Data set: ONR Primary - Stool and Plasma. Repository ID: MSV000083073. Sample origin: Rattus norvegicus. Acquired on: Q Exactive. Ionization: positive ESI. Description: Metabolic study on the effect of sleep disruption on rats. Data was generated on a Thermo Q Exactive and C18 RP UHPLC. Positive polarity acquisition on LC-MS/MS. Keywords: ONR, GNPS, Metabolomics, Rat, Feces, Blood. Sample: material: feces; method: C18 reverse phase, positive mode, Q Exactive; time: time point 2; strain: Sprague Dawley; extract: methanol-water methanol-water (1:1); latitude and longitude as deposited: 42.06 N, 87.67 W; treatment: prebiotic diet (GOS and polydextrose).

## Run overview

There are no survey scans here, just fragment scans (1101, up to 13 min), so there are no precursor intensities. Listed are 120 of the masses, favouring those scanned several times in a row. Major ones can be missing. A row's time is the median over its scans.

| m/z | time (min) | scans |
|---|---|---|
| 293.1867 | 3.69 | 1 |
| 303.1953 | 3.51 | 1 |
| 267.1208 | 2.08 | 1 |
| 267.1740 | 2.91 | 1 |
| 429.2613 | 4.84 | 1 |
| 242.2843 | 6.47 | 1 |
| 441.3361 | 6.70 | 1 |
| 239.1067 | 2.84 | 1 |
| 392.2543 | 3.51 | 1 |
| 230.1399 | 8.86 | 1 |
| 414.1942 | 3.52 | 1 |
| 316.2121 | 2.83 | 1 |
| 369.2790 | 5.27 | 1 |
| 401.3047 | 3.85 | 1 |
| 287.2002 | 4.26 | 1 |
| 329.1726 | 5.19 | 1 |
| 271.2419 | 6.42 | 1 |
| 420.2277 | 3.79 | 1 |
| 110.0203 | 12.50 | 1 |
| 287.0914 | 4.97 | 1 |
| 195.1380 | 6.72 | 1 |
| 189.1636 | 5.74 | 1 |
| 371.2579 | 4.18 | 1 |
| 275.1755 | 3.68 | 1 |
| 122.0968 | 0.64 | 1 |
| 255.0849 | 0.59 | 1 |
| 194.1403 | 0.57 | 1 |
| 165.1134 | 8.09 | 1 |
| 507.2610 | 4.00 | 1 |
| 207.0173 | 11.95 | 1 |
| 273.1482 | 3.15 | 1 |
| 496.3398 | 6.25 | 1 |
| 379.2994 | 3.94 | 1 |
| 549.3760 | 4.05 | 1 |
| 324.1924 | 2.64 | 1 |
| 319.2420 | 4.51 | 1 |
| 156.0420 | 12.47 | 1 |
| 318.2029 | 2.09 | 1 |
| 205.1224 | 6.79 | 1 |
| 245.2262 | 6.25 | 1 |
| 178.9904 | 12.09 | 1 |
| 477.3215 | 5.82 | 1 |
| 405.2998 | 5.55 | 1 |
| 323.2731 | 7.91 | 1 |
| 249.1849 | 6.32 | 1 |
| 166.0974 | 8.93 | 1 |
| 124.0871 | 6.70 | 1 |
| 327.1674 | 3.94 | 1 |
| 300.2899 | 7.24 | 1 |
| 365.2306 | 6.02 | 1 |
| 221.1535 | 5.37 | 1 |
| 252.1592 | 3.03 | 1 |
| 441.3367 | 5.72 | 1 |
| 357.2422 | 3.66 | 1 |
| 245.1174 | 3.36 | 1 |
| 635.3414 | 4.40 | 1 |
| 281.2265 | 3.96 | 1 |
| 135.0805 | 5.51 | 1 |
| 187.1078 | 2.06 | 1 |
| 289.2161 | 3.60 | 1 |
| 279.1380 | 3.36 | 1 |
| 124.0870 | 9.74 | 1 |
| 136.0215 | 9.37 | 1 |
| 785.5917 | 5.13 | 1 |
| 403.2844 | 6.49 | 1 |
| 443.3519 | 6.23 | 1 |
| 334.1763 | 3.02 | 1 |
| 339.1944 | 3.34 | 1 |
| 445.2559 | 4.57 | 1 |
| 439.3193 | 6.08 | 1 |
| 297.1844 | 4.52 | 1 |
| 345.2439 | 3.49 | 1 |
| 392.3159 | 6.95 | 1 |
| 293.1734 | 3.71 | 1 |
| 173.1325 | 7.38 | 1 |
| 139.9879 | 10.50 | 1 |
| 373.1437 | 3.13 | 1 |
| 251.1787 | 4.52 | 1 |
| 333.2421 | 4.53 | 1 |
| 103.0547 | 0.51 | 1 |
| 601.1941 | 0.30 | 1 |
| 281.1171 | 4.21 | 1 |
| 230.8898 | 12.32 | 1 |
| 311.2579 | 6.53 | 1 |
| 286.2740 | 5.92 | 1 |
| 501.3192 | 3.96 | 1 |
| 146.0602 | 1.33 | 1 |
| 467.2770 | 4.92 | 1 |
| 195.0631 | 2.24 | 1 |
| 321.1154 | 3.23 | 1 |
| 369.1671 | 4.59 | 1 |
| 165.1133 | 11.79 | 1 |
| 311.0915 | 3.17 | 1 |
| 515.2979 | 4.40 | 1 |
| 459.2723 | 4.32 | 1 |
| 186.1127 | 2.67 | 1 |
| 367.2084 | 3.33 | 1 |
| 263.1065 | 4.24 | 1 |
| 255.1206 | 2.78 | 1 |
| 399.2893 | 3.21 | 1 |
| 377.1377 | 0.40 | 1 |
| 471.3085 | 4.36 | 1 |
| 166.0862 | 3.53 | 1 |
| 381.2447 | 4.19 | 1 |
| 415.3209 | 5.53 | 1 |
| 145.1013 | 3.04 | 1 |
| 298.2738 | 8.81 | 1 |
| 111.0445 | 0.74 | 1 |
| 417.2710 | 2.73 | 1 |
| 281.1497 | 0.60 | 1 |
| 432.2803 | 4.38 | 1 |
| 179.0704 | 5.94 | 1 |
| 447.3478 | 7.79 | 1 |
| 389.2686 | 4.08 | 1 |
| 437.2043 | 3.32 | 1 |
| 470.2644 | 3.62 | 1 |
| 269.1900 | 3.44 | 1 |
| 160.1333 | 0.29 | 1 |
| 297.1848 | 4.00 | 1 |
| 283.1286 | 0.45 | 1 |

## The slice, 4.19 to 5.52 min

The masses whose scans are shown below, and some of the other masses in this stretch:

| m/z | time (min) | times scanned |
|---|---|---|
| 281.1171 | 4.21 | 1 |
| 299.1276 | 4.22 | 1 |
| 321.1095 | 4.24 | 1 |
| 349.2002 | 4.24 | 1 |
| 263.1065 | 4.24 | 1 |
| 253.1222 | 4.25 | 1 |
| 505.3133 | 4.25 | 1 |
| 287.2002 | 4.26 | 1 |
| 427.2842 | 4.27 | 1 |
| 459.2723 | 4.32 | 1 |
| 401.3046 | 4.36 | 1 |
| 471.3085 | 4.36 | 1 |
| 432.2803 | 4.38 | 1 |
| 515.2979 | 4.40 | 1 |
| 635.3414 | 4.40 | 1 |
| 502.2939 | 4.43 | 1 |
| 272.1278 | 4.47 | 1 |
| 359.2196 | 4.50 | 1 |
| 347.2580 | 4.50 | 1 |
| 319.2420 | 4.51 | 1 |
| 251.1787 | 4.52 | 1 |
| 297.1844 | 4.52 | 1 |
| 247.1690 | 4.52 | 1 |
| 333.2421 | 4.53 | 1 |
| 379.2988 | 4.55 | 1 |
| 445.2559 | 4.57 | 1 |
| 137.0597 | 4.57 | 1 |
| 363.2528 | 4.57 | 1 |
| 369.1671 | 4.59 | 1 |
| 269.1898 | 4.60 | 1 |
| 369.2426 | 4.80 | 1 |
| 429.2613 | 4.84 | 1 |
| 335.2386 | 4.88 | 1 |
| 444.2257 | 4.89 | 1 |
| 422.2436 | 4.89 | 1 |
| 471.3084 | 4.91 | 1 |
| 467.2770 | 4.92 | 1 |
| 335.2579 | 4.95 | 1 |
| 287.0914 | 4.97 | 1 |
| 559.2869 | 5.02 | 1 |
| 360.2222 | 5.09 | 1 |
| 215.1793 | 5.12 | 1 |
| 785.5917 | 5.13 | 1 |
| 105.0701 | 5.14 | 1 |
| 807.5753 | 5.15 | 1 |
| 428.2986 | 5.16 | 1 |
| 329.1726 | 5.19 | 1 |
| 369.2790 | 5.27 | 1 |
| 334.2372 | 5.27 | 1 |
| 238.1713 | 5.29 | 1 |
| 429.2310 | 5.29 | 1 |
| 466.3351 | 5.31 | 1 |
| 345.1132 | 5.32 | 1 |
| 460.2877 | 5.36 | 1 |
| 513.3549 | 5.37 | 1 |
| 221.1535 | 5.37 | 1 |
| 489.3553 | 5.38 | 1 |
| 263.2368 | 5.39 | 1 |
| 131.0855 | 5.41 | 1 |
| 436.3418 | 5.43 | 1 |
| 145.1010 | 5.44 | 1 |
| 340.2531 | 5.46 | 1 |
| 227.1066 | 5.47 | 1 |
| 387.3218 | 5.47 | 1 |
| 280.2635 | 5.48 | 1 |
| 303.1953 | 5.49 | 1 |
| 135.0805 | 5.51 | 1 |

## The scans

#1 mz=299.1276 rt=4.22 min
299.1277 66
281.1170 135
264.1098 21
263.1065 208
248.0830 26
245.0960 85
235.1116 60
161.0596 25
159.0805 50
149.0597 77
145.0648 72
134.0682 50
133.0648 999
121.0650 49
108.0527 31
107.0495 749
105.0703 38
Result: [M+H]+, C18H18O4, O=C1OCC(Cc2cccc(O)c2)C1Cc1cccc(O)c1, Enterolactone [level 2].
Peak assignments: 105.0703 = C8H9+ loss of C10H10O4; 107.0495 = C7H7O+ (*Cc1cccc(O)c1); 121.0650 = C8H9O+ loss of C10H10O3; 133.0648 = C9H9O+ loss of C9H10O3; 145.0648 = C10H9O+ loss of C8H10O3; 149.0597 = C9H9O2+ loss of C9H10O2; 159.0805 = C11H11O+ loss of C7H8O3; 161.0596 = C10H9O2+ loss of C8H10O2; 235.1116 = C17H15O+ loss of CH2O2 + H2O; 245.0960 = C18H13O+ loss of 3 H2O; 263.1065 = C18H15O2+ loss of 2 H2O; 281.1170 = C18H17O3+ loss of H2O; 299.1277 = precursor

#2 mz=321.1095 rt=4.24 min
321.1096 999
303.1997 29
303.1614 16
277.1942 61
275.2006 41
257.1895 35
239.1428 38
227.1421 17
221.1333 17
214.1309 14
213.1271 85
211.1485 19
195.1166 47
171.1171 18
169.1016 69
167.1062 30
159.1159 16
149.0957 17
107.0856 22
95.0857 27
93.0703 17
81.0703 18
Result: Elutes with scan 1, and together they fit one molecule, C18H18O4, as [M+H]+ there and [M+Na]+ here. So this ion is probably C18H18NaO4+.
Peak assignments: 81.0703 = C6H9+; 93.0703 = C7H9+; 95.0857 = C7H11+; 107.0856 = C8H11+; 149.0957 = C10H13O+ loss of C8H5NaO3; 167.1062 = C10H15O2+ loss of C8H3NaO2; 169.1016 = C13H13+ loss of C5H5NaO4; 171.1171 = C13H15+ loss of C5H3NaO4; 195.1166 = C15H15+ loss of C3H3NaO4; 213.1271 = C15H17O+ loss of C3HNaO3; 321.1096 = precursor
Structure candidates for C18H18O4 [M+Na]+, most likely first: metochalcone, COc1ccc(C=CC(=O)c2ccc(OC)cc2OC)cc1 (0.35); 5,7-dimethoxy-8-methyl-2-phenyl-2,3-dihydrochromen-4-one, COc1cc(OC)c2c(c1C)OC(c1ccccc1)CC2=O (0.05); other (0.60)

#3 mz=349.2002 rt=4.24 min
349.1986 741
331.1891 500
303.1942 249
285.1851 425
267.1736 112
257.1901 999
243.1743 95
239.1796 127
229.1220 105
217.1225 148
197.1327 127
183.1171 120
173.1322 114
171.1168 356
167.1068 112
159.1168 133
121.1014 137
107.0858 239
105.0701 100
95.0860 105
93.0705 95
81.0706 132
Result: Mass differences fit H2O to 331.1891, CH2O2 to 303.1942, CH2O2 + H2O to 285.1851. Low-mass fragments fit 173.1322 C13H17+, 171.1168 C13H15+, 159.1168 C12H15+, 121.1014 C9H13+, 107.0858 C8H11+, 105.0701 C8H9+, 95.0860 C7H11+, 93.0705 C7H9+, 81.0706 C6H9+. No formula scored well. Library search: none.

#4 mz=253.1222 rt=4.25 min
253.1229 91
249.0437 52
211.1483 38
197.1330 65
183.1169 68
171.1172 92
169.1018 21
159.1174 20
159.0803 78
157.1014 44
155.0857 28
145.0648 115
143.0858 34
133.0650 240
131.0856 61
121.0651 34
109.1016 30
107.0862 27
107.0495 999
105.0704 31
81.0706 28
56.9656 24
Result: Ion formula C17H17O2+; adduct and structure open. (p = 1.00).
Peak assignments: 107.0495 = C7H7O+ loss of C10H10O; 131.0856 = C10H11+ loss of C7H6O2; 133.0650 = C9H9O+ loss of C8H8O; 145.0648 = C10H9O+ loss of C7H8O; 157.1014 = C12H13+ loss of C5H4O2; 159.0803 = C11H11O+ loss of C6H6O; 171.1172 = C13H15+ loss of C4H2O2; 183.1169 = C14H15+ loss of C3H2O2; 197.1330 = C15H17+ loss of C2O2; 253.1229 = precursor
Structure candidates for C17H16O2 [M+H]+, most likely first: 2,2'-spirobi[1,3-dihydroindene]-5,5'-diol, Oc1ccc2c(c1)CC1(C2)Cc2ccc(O)cc2C1 (0.05); 1,5-bis(4-hydroxyphenyl)-1,4-pentadiene, Oc1ccc(C=CCC=Cc2ccc(O)cc2)cc1 (0.04); Oc1ccc(CC2CC=Cc3cc(O)ccc32)cc1 (0.03); other (0.88)

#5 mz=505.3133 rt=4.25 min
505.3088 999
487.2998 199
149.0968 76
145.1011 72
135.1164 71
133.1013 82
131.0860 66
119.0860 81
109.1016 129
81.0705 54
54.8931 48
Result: Low-mass fragments fit 149.0968 C10H13O+, 145.1011 C11H13+, 135.1164 C10H15+, 133.1013 C10H13+, 131.0860 C10H11+, 119.0860 C9H11+, 109.1016 C8H13+, 81.0705 C6H9+. No formula scored well. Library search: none.

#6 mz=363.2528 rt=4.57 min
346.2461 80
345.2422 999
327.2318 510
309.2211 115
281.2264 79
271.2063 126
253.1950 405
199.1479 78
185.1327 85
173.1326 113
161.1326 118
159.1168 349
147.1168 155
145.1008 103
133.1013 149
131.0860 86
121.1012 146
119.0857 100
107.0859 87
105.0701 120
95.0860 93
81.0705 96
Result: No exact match. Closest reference: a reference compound, COC(=O)CCC(C)C1CCC2C3CC(=O)C4CC(O)CCC4(C)C3CCC12C ([M+H]+ 405.2999), shifted by -42.0470 (-C3H6). 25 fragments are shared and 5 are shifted. That gives C22H34O4 ([M+H]+). The link is tentative.
Peak assignments: 81.0705 = C6H9+; 95.0860 = C7H11+; 105.0701 = C8H9+; 107.0859 = C8H11+; 119.0857 = C9H11+; 121.1012 = C9H13+; 131.0860 = C10H11+; 133.1013 = C10H13+; 145.1008 = C11H13+; 147.1168 = C11H15+; 159.1168 = C12H15+; 161.1326 = C12H17+; 173.1326 = C13H17+ loss of C9H18O4; 185.1327 = C14H17+ loss of C8H18O4; 199.1479 = C15H19+ loss of C7H16O4; 327.2318 = C22H31O2+ loss of 2 H2O; 345.2422 = C22H33O3+ loss of H2O

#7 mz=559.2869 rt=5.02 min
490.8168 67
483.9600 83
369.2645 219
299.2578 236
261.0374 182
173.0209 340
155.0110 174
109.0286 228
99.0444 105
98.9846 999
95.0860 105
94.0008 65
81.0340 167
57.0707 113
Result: A weak lead: LPI 15:0, C24H47O12P, [M+H]+. (p = 0.57).
Peak assignments: 57.0707 = C4H9+; 81.0340 = C5H5O+; 95.0860 = C7H11+; 98.9846 = H4O4P+; 99.0444 = C5H7O2+; 109.0286 = C6H5O2+; 155.0110 = C3H8O5P+; 173.0209 = C3H10O6P+; 261.0374 = C6H14O9P+; 299.2578 = C18H35O3+; 369.2645 = C21H37O5+

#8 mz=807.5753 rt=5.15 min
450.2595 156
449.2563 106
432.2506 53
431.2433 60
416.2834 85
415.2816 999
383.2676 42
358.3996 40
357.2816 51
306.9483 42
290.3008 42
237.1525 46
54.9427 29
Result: Ion formula C48H80NaO8+; adduct and structure open. (p = 0.98).
Peak assignments: 415.2816 = C24H40NaO4+; 431.2433 = C25H35O6+; 450.2595 = C23H39NaO7+•

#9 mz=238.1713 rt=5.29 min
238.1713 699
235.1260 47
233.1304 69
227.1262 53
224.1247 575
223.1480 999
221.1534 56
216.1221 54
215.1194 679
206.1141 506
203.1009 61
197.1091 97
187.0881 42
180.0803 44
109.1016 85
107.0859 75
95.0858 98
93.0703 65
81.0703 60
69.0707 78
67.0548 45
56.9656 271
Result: No formula scored well. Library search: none.

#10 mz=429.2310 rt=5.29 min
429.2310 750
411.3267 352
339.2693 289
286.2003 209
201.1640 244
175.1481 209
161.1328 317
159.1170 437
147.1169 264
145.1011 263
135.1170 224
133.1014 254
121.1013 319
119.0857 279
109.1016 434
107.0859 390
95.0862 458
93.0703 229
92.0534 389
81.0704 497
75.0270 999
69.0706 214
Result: Low-mass fragments fit 161.1328 C12H17+, 159.1170 C12H15+, 147.1169 C11H15+, 145.1011 C11H13+, 135.1170 C10H15+, 133.1014 C10H13+, 121.1013 C9H13+, 119.0857 C9H11+, 109.1016 C8H13+, 107.0859 C8H11+, 95.0862 C7H11+, 93.0703 C7H9+, 81.0704 C6H9+, 69.0706 C5H9+. No formula scored well. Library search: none.

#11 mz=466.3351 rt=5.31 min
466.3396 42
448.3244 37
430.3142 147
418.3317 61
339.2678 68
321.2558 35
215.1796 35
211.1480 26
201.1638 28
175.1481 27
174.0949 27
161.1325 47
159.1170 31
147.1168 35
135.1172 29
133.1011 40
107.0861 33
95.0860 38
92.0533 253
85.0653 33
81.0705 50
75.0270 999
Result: Likely formula C27H47NO3S ([M+H]+, ion C27H48NO3S+). (p = 0.83).
Peak assignments: 75.0270 = C3H7S+; 81.0705 = C6H9+; 92.0533 = C3H10NS+; 133.1011 = C10H13+; 161.1325 = C12H17+; 339.2678 = C24H35O+; 418.3317 = C26H44NO3+ loss of CH4S; 430.3142 = C27H44NOS+ loss of 2 H2O; 466.3396 = precursor
Structure candidates for C27H47NO3S [M+H]+, most likely first: CSCCNC(=O)CCC(C)C1CCC2C3CCC4CC(O)CCC4(C)C3CC(O)C12C (0.16); CSCCNC(=O)CCC(C)C1CCC2C3C(O)CC4CC(O)CCC4(C)C3CCC12C (0.11); CSCCNC(=O)CCC(C)C1CCC2C3CC(O)C4CC(O)CCC4(C)C3CCC12C (in silico) (0.03); other (0.70)

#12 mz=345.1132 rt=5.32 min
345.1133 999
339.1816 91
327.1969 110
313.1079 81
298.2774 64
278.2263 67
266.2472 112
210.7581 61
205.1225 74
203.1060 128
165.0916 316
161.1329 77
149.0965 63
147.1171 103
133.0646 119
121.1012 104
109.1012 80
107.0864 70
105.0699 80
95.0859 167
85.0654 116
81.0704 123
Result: Tentatively CC1(C(=O)NNC(=O)C23CC4CC(CC(C4)C2)C3)CC1(Cl)Cl (C16H22Cl2N2O2, [M+H]+). A better scan would help confirm this. (p = 0.53).
Peak assignments: 81.0704 = C6H9+; 85.0654 = C5H9O+; 95.0859 = C7H11+; 105.0699 = C8H9+; 107.0864 = C8H11+; 109.1012 = C8H13+; 121.1012 = C9H13+; 133.0646 = C9H9O+; 147.1171 = C11H15+ loss of C5H8Cl2N2O2; 149.0965 = C10H13O+ loss of C6H10Cl2N2O; 161.1329 = C12H17+ loss of C4H6Cl2N2O2; 165.0916 = C10H13O2+ loss of C6H10Cl2N2; 203.1060 = C13H15O2+ loss of C3H8Cl2N2; 205.1225 = C13H17O2+ loss of C3H6Cl2N2; 345.1133 = precursor
Structure candidates for C16H22Cl2N2O2 [M+H]+, most likely first: CC1(C(=O)NNC(=O)C23CC4CC(CC(C4)C2)C3)CC1(Cl)Cl (0.53); other (0.47)

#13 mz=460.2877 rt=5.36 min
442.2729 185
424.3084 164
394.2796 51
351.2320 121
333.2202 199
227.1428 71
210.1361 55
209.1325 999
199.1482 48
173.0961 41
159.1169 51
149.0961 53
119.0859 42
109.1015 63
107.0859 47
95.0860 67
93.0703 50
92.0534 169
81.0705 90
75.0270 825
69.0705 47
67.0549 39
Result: Tentative formulas, best first: C27H42NO3S+ 0.75. The first would be C27H41NO3S as [M+H]+. Under C27H42NO3S+: assigned product ions: 351.2320 C24H31O2+, 227.1428 C16H19O+, 209.1325 C16H17+, 199.1482 C15H19+, 173.0961 C12H13O+, 159.1169 C12H15+, 149.0961 C10H13O+, 119.0859 C9H11+, 109.1015 C8H13+, 107.0859 C8H11+, 95.0860 C7H11+, 93.0703 C7H9+, 92.0534 C3H10NS+, 81.0705 C6H9+, 75.0270 C3H7S+, 69.0705 C5H9+. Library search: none.

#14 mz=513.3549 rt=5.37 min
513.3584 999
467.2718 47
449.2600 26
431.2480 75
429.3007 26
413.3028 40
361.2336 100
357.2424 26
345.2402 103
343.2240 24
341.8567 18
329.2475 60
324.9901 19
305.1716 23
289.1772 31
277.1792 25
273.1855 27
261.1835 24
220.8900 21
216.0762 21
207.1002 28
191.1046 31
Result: Likely formula C30H50O5 ([M+Na]+, ion C30H50NaO5+). (p = 0.74).
Peak assignments: 191.1046 = C10H16NaO2+; 207.1002 = C10H16NaO3+; 216.0762 = C11H13NaO3+•; 261.1835 = C15H26NaO2+; 273.1855 = C18H25O2+; 277.1792 = C17H25O3+; 289.1772 = C16H26NaO3+; 305.1716 = C16H26NaO4+; 329.2475 = C22H33O2+ loss of C8H17NaO3; 343.2240 = C20H32NaO3+ loss of C10H18O2; 345.2402 = C20H34NaO3+ loss of C10H16O2; 357.2424 = C23H33O3+; 413.3028 = C25H42NaO3+ loss of C5H8O2; 429.3007 = C27H41O4+; 513.3584 = precursor

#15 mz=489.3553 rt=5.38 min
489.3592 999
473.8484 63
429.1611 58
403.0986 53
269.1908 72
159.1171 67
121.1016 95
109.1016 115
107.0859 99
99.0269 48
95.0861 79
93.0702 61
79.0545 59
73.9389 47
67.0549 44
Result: Best ion formula, uncertain: C30H49O5+. The call may need more than this one scan. (p = 0.57).
Peak assignments: 67.0549 = C5H7+; 79.0545 = C6H7+; 93.0702 = C7H9+; 95.0861 = C7H11+; 107.0859 = C8H11+; 109.1016 = C8H13+; 121.1016 = C9H13+; 159.1171 = C12H15+; 269.1908 = C19H25O+; 489.3592 = precursor

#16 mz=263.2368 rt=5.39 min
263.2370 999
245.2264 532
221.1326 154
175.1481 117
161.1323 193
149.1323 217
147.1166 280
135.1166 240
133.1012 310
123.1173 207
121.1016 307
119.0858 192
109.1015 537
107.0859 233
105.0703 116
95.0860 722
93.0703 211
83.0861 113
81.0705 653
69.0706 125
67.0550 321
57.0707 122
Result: Ion formula C18H31O+; adduct and structure open. (p = 1.00).
Peak assignments: 57.0707 = C4H9+; 67.0550 = C5H7+ loss of C13H24O; 69.0706 = C5H9+ loss of C13H22O; 81.0705 = C6H9+ loss of C12H22O; 83.0861 = C6H11+ loss of C12H20O; 93.0703 = C7H9+ loss of C11H22O; 95.0860 = C7H11+ loss of C11H20O; 105.0703 = C8H9+ loss of C10H22O; 107.0859 = C8H11+ loss of C10H20O; 109.1015 = C8H13+ loss of C10H18O; 119.0858 = C9H11+ loss of C9H20O; 121.1016 = C9H13+ loss of C9H18O; 123.1173 = C9H15+ loss of C9H16O; 133.1012 = C10H13+ loss of C8H18O; 135.1166 = C10H15+ loss of C8H16O; 147.1166 = C11H15+ loss of C7H16O; 149.1323 = C11H17+ loss of C7H14O; 161.1323 = C12H17+ loss of C6H14O; 175.1481 = C13H19+ loss of C5H12O; 245.2264 = C18H29+ loss of H2O; 263.2370 = precursor

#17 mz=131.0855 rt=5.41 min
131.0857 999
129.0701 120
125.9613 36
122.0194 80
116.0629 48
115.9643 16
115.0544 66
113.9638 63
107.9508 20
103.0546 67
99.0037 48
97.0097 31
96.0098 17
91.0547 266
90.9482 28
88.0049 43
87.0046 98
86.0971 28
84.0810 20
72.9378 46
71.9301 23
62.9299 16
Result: Mass differences fit C2H4 to 103.0546. Low-mass fragments fit 129.0701 C10H9+, 115.0544 C9H7+, 103.0546 C8H7+, 91.0547 C7H7+. No formula scored well. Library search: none.

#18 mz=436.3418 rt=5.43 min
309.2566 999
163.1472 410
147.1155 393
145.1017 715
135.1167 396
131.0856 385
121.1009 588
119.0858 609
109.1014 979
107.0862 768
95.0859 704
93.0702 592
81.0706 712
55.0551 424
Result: Likely formula C26H42O4 ([M+NH4]+, ion C26H46NO4+). (p = 0.71).
Peak assignments: 55.0551 = C4H7+; 81.0706 = C6H9+; 93.0702 = C7H9+; 95.0859 = C7H11+; 107.0862 = C8H11+; 109.1014 = C8H13+; 119.0858 = C9H11+; 121.1009 = C9H13+; 131.0856 = C10H11+; 135.1167 = C10H15+; 145.1017 = C11H13+
Structure candidates for C26H42O4 [M+NH4]+, most likely first: Maxacalcitol, C=C1C(=CC=C2CCCC3(C)C2CCC3C(C)OCCC(C)(C)O)CC(O)CC1O (0.12); COC(=O)CCC(C)C1CCC2C3CCC4CC(OC)CCC4(C)C3CC(=O)C12C (0.04); COC(=O)CC(C)C1CCC2C3CCC4CC(OC(C)=O)CCC4(C)C3CCC12C (in silico) (0.04); CCOC(=O)CCC(C)C1CCC2C3CCC4CC(O)CCC4(C)C3CC(=O)C12C (in silico) (0.04); COC(=O)C(CCC1CCC2C3CCC4CCCCC4(C)C3CCC12C)C(=O)OC (0.03); other (0.73)

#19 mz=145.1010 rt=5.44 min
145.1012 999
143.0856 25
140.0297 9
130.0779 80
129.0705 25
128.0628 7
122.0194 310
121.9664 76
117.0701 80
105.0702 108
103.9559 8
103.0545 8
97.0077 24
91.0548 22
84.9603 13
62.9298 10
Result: Ion formula C11H13+; adduct and structure open.

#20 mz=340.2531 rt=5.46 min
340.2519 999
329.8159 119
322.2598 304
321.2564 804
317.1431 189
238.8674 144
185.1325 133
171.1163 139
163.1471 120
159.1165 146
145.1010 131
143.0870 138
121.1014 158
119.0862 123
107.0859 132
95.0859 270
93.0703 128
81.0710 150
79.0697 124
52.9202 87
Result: Low-mass fragments fit 121.1014 C9H13+, 119.0862 C9H11+, 107.0859 C8H11+, 95.0859 C7H11+, 93.0703 C7H9+. No formula scored well. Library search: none.

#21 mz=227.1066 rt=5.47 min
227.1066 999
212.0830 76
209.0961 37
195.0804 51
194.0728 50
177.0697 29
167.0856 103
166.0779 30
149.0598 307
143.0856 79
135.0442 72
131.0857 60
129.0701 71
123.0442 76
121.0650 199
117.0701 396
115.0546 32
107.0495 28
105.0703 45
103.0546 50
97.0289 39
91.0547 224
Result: Tentatively Pinosylvin methyl ether, COc1cc(O)cc(C=Cc2ccccc2)c1 (C15H14O2, [M+H]+). (p = 0.65).
Peak assignments: 91.0547 = C7H7+ loss of C8H8O2; 97.0289 = C5H5O2+ loss of C10H10; 103.0546 = C8H7+ loss of C7H8O2; 105.0703 = C8H9+ loss of C7H6O2; 107.0495 = C7H7O+ loss of C8H8O; 115.0546 = C9H7+ loss of C6H8O2; 117.0701 = C9H9+ loss of C6H6O2; 121.0650 = C8H9O+ loss of C7H6O; 123.0442 = C7H7O2+ loss of C8H8; 129.0701 = C10H9+ loss of C5H6O2; 131.0857 = C10H11+ loss of C5H4O2; 135.0442 = C8H7O2+ loss of C7H8; 143.0856 = C11H11+ loss of C4H4O2; 149.0598 = C9H9O2+ loss of C6H6; 167.0856 = C13H11+ loss of C2H4O2; 177.0697 = C14H9+; 194.0728 = C14H10O+•; 195.0804 = C14H11O+ loss of CH4O; 209.0961 = C15H13O+ loss of H2O; 212.0830 = C14H12O2+•; 227.1066 = precursor
Structure candidates for C15H14O2 [M+H]+, most likely first: Pinosylvin methyl ether, COc1cc(O)cc(C=Cc2ccccc2)c1 (0.65); C=C1C(OC)=CC(=O)C1C=Cc1ccccc1 (0.04); 5-methoxy-2-[(E)-2-phenylethenyl]phenol, COc1ccc(C=Cc2ccccc2)c(O)c1 (0.03); other (0.28)

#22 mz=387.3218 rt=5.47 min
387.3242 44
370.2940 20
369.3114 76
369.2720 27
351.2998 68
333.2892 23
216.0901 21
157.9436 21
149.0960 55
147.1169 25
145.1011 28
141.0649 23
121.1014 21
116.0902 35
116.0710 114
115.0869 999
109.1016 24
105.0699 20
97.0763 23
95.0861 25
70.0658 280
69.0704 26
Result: [M+H]+ of C21H42N2O4; a weak lead is 3-hydroxyhexadecanoyl ornithine, CCCCCCCCCCCCCC(O)CC(=O)NC(CCCN)C(=O)O or something close to it. (p = 0.55). Likely class: Carboxylic acids and derivatives.
Peak assignments: 70.0658 = C4H8N+; 115.0869 = C5H11N2O+; 116.0710 = C5H10NO2+; 149.0960 = C10H13O+; 351.2998 = C21H39N2O2+ loss of 2 H2O; 369.3114 = C21H41N2O3+ loss of H2O; 387.3242 = precursor

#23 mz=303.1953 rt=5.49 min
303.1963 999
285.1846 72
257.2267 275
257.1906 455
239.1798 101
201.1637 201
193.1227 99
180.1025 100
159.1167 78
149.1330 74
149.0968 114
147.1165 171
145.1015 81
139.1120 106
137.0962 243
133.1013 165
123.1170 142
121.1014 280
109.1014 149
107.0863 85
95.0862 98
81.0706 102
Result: Likely formula C19H26O3 ([M+H]+, ion C19H27O3+). (p = 0.77).
Peak assignments: 81.0706 = C6H9+; 95.0862 = C7H11+; 107.0863 = C8H11+ loss of C11H16O3; 109.1014 = C8H13+ loss of C11H14O3; 121.1014 = C9H13+ loss of C10H14O3; 123.1170 = C9H15+ loss of C10H12O3; 133.1013 = C10H13+ loss of C9H14O3; 137.0962 = C9H13O+ loss of C10H14O2; 139.1120 = C9H15O+ loss of C10H12O2; 145.1015 = C11H13+ loss of C8H14O3; 147.1165 = C11H15+ loss of C8H12O3; 149.0968 = C10H13O+ loss of C9H14O2; 149.1330 = C11H17+ loss of C8H10O3; 159.1167 = C12H15+ loss of C7H12O3; 193.1227 = C12H17O2+ loss of C7H10O; 201.1637 = C15H21+ loss of C4H6O3; 239.1798 = C18H23+ loss of CH2O2 + H2O; 257.1906 = C18H25O+ loss of CH2O2; 285.1846 = C19H25O2+ loss of H2O; 303.1963 = precursor
Structure candidates for C19H26O3 [M+H]+, most likely first: CC1(C(=O)O)CCCC2(C)C3=CCC4CC3(CCC12)CC4=O (0.13); CC12CCCC3(COC1=O)C1CCC4CC1(CCC23)CC4=O (0.10); CC12CCCC3(OC1=O)C2CCC12CC(=O)C(CCC13C)C2 (0.05); other (0.72)

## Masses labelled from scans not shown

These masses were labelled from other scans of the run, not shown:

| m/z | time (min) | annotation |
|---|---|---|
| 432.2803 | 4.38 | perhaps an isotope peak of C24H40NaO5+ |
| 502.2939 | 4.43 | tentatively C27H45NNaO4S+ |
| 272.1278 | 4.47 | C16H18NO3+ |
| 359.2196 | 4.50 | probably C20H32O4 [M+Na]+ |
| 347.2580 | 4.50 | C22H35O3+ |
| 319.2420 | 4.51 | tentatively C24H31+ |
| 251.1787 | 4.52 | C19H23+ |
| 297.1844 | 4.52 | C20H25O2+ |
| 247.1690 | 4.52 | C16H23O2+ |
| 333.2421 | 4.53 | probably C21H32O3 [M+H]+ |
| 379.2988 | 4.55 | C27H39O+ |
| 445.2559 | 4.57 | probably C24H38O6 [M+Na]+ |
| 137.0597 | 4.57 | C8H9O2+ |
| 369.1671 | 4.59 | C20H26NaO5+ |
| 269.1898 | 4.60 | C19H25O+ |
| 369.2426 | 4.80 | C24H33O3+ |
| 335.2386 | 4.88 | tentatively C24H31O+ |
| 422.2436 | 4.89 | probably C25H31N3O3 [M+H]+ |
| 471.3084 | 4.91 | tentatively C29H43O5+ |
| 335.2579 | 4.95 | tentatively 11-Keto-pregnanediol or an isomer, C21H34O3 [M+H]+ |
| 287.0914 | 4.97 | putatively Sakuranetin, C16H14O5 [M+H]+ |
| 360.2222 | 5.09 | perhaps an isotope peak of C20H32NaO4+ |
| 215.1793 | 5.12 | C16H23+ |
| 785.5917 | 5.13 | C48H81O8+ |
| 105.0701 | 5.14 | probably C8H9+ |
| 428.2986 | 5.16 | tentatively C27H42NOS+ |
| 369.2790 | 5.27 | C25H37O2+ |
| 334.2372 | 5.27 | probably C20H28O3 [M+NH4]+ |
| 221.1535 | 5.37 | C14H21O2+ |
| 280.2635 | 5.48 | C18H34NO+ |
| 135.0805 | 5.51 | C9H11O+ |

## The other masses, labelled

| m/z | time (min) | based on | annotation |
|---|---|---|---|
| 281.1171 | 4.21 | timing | probably [M+H-H2O]+ of the molecule that gives 299.1276 (putatively Enterolactone) |
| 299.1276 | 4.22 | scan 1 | putatively Enterolactone, C18H18O4 [M+H]+ |
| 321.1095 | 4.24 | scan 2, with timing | probably [M+Na]+ of the molecule that gives 299.1276 (putatively Enterolactone) |
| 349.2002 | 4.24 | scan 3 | unassigned |
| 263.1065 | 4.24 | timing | probably [M+H-2H2O]+ of the molecule that gives 299.1276 (putatively Enterolactone) |
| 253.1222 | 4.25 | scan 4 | C17H17O2+ |
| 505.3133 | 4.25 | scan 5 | unassigned |
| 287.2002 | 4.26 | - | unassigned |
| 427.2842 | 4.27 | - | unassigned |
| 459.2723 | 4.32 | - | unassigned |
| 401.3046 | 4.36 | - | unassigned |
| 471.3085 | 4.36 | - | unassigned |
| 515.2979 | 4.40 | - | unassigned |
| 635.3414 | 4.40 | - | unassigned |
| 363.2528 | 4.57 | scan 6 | probably C22H34O4 [M+H]+ |
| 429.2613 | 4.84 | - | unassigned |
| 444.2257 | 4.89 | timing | probably [M+Na]+ of the molecule that gives 422.2436 (C25H31N3O3) |
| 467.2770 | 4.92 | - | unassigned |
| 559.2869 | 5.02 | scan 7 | tentatively LPI 15:0, C24H47O12P [M+H]+ |
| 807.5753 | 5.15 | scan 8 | C48H80NaO8+ |
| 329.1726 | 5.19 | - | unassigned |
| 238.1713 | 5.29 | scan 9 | unassigned |
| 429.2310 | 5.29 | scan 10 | unassigned |
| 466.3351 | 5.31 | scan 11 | probably C27H47NO3S [M+H]+ |
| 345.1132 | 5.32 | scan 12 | tentatively CC1(C(=O)NNC(=O)C23CC4CC(CC(C4)C2)C3)CC1(Cl)Cl, C16H22Cl2N2O2 [M+H]+ |
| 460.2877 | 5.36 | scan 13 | unassigned |
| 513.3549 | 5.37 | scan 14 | probably C30H50O5 [M+Na]+ |
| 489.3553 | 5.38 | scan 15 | tentatively C30H49O5+ |
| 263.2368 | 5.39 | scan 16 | C18H31O+ |
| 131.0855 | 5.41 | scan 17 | unassigned |
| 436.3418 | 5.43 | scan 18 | probably C26H42O4 [M+NH4]+ |
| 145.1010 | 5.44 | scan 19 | probably C11H13+ |
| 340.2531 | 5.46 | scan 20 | unassigned |
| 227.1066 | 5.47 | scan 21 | tentatively Pinosylvin methyl ether, C15H14O2 [M+H]+ |
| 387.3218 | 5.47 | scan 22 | tentatively 3-hydroxyhexadecanoyl ornithine or an isomer, C21H42N2O4 [M+H]+ |
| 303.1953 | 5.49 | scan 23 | probably C19H26O3 [M+H]+ |

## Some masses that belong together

- At 4.22 min, 4 masses probably come from one molecule, putatively Enterolactone (C18H18O4): 299.1276 [M+H]+, 321.1095 [M+Na]+, 281.1171 [M+H-H2O]+ and 263.1065 [M+H-2H2O]+.
- At 4.89 min, 2 masses probably come from one molecule, C25H31N3O3: 422.2436 [M+H]+ and 444.2257 [M+Na]+.